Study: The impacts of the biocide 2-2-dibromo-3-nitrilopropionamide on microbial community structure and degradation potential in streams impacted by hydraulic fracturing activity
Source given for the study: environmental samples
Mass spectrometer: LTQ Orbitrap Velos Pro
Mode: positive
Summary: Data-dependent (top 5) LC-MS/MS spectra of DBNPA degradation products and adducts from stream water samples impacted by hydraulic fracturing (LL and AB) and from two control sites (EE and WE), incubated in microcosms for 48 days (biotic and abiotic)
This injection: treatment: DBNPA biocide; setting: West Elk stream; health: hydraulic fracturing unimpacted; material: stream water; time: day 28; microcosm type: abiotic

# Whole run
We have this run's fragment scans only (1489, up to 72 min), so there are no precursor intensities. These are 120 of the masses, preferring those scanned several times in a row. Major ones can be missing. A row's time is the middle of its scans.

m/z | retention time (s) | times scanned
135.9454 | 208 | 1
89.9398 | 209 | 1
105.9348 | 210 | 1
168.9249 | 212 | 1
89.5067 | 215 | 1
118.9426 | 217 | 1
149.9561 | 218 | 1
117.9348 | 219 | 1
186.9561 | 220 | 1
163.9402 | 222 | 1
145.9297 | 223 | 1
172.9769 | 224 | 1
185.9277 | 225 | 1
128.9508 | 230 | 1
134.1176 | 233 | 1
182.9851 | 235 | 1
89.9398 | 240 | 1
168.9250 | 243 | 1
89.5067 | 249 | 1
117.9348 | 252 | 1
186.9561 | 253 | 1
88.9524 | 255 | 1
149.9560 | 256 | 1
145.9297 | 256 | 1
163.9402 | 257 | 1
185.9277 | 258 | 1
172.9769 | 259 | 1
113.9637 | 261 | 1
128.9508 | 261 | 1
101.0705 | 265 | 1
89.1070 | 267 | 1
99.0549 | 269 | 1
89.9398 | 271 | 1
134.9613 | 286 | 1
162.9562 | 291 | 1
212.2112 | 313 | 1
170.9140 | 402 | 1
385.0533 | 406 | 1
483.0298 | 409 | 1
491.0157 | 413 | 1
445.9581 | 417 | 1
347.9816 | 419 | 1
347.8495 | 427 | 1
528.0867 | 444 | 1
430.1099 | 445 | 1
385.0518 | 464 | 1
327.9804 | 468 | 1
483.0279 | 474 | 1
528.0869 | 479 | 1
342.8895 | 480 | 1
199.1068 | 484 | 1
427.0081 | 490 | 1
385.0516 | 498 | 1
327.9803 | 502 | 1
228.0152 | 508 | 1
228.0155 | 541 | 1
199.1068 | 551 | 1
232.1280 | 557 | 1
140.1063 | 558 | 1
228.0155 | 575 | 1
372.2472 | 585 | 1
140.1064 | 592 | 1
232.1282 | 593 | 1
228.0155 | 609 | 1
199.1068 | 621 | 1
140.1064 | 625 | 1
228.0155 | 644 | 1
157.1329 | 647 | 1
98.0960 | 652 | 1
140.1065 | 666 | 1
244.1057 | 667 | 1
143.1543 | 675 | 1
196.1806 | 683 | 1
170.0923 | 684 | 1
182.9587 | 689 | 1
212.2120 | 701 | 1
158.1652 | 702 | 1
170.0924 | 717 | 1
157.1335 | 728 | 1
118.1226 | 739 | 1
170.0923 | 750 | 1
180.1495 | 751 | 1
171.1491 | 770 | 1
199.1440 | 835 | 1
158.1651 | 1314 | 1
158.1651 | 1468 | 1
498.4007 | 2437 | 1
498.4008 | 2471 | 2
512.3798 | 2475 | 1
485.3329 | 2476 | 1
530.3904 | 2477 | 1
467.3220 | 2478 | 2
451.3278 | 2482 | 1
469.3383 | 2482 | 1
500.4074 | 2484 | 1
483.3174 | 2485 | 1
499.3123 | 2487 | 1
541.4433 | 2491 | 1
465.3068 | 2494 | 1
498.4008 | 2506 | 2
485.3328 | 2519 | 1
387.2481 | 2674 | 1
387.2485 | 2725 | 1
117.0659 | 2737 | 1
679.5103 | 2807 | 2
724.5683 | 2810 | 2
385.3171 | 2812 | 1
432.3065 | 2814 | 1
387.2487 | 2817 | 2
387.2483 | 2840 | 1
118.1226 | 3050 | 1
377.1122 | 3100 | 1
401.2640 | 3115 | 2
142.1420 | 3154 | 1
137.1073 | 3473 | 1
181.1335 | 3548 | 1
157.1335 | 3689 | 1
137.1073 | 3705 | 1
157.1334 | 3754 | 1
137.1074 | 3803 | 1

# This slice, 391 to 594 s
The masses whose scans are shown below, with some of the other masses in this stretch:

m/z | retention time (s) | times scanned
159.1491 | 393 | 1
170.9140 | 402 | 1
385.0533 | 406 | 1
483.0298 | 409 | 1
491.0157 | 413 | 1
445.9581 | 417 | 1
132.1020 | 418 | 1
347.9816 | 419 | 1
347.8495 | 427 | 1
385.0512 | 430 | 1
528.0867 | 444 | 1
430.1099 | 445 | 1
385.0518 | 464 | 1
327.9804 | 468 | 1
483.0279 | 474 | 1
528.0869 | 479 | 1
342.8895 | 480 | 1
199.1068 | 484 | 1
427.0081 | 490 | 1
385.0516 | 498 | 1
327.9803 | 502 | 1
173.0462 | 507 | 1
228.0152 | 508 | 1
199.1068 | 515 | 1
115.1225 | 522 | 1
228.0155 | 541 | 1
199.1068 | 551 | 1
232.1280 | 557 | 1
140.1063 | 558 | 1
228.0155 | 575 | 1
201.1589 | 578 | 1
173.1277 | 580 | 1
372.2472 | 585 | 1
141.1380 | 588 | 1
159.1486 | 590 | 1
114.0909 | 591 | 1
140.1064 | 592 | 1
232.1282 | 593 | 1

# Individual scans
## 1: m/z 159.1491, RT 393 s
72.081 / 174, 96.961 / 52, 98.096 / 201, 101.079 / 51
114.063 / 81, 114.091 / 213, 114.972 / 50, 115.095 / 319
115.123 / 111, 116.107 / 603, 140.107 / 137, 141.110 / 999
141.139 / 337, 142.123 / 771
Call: Likely formula C8H18N2O ([M+H]+, ion C8H19N2O+).
Peaks: 72.081: C4H10N+; 98.096: C6H12N+; 114.091: C6H12NO+; 115.123: C6H15N2+; 116.107: C6H14NO+; 141.139: C8H17N2+; 142.123: C8H16NO+

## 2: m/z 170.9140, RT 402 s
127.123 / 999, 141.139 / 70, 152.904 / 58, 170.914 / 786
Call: No confident match or formula.

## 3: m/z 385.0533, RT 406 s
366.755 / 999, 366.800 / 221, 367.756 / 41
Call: Reads as inorganic or metal-containing ion.

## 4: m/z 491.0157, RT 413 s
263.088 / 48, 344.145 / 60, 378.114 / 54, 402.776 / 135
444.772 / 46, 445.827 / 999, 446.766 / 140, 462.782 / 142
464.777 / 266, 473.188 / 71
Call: Reads as inorganic or metal-containing ion.

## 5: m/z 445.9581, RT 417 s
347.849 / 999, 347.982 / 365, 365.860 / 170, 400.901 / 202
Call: Reads as inorganic or metal-containing ion.

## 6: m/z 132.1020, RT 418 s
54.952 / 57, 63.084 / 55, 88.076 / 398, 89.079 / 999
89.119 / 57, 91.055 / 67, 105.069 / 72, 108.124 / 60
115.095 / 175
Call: Likely formula C6H13NO2 ([M+H]+, ion C6H14NO2+). Much of the strong signal is not assigned to this ion.

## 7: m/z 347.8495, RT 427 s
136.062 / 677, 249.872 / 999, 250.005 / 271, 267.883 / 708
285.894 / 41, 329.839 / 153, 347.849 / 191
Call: Reads as inorganic or metal-containing ion. A better scan would help confirm this.

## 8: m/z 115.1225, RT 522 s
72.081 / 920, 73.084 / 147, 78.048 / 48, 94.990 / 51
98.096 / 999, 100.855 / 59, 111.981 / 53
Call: The ion is C6H15N2+.
Peaks: 72.081: C4H10N+; 98.096: C6H12N+

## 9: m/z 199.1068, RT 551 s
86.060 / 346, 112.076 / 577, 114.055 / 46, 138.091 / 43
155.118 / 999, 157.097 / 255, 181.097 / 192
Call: Best formula C9H14N2O3 as [M+H]+; not identified further.
Peaks: 86.060: C4H8NO+; 112.076: C6H10NO+; 114.055: C5H8NO2+; 138.091: C8H12NO+; 155.118: C8H15N2O+; 157.097: C7H13N2O2+; 181.097: C9H13N2O2+

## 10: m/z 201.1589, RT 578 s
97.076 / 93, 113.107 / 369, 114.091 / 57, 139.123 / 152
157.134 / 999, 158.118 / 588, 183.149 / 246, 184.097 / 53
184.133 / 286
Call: The ion is C10H21N2O2+.
Peaks: 97.076: C5H9N2+; 113.107: C6H13N2+; 114.091: C6H12NO+; 139.123: C8H15N2+; 157.134: C8H17N2O+; 158.118: C8H16NO2+; 183.149: C10H19N2O+; 184.133: C10H18NO2+

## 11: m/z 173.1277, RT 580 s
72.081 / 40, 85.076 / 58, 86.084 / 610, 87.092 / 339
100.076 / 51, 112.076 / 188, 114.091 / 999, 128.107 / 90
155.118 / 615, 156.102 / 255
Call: The ion is C8H17N2O2+.
Peaks: 72.081: C4H10N+; 85.076: C4H9N2+; 87.092: C4H11N2+; 100.076: C5H10NO+; 112.076: C6H10NO+; 114.091: C6H12NO+; 128.107: C7H14NO+; 155.118: C8H15N2O+; 156.102: C8H14NO2+

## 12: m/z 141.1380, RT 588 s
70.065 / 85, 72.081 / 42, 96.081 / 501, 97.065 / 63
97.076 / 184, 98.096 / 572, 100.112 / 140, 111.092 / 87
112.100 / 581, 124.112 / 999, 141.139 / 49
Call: The ion is C8H17N2+.
Peaks: 70.065: C4H8N+; 72.081: C4H10N+; 96.081: C6H10N+; 97.076: C5H9N2+; 98.096: C6H12N+; 100.112: C6H14N+; 111.092: C6H11N2+; 124.112: C8H14N+; 141.139: C8H17N2+ precursor

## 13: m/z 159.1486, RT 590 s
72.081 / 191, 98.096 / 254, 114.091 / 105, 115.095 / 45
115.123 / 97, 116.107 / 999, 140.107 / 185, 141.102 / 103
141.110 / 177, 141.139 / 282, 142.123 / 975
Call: Likely formula C8H18N2O ([M+H]+, ion C8H19N2O+).
Peaks: 72.081: C4H10N+; 98.096: C6H12N+; 114.091: C6H12NO+; 115.123: C6H15N2+; 116.107: C6H14NO+; 141.139: C8H17N2+; 142.123: C8H16NO+

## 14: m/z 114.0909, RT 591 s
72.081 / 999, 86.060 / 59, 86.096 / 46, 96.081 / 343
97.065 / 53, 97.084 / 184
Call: The ion is C6H12NO+.
Peaks: 72.081: C4H10N+; 86.060: C4H8NO+; 86.096: C5H12N+; 96.081: C6H10N+; 97.065: C6H9O+

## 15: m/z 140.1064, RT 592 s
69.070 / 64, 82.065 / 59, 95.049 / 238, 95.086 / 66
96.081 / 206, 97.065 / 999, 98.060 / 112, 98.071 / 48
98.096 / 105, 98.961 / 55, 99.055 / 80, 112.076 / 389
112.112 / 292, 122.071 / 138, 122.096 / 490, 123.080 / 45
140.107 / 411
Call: The ion is C8H14NO+.
Peaks: 69.070: C5H9+; 82.065: C5H8N+; 95.049: C6H7O+; 95.086: C7H11+; 96.081: C6H10N+; 97.065: C6H9O+; 98.060: C5H8NO+; 98.096: C6H12N+; 112.076: C6H10NO+; 112.112: C7H14N+; 122.096: C8H12N+; 123.080: C8H11O+; 140.107: C8H14NO+ precursor

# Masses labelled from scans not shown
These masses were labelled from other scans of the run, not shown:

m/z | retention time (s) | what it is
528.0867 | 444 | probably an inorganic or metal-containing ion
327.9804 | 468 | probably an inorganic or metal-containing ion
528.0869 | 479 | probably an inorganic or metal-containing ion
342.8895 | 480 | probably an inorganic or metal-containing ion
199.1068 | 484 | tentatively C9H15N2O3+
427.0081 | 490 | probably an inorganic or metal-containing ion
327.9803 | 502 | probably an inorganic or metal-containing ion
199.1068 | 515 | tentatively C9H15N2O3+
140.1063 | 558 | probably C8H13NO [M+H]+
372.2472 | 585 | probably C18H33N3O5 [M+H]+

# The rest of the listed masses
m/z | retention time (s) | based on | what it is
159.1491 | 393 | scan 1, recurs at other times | probably C8H18N2O [M+H]+ (perhaps background, or a peak's tail)
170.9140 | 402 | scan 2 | unassigned
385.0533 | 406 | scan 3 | probably an inorganic or metal-containing ion
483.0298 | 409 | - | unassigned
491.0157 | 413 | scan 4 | probably an inorganic or metal-containing ion
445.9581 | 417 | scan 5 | probably an inorganic or metal-containing ion
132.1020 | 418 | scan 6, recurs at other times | probably C6H13NO2 [M+H]+ (the spectrum may be mixed) (perhaps background, or a peak's tail)
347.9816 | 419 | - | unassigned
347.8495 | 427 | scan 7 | probably an inorganic or metal-containing ion
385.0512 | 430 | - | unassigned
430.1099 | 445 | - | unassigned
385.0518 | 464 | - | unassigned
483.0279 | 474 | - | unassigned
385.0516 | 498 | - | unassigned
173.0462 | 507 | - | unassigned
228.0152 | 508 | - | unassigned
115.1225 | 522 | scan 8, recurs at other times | C6H15N2+ (perhaps background, or a peak's tail)
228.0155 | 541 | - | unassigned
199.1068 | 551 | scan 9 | probably C9H14N2O3 [M+H]+
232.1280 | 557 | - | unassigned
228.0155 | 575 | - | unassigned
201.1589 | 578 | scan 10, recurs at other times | C10H21N2O2+ (perhaps background, or a peak's tail)
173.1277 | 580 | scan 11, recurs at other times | C8H17N2O2+ (perhaps background, or a peak's tail)
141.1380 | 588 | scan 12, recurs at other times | C8H17N2+ (perhaps background, or a peak's tail)
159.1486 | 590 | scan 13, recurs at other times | probably C8H18N2O [M+H]+ (perhaps background, or a peak's tail)
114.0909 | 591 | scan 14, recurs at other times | C6H12NO+ (perhaps background, or a peak's tail)
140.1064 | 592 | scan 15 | C8H14NO+
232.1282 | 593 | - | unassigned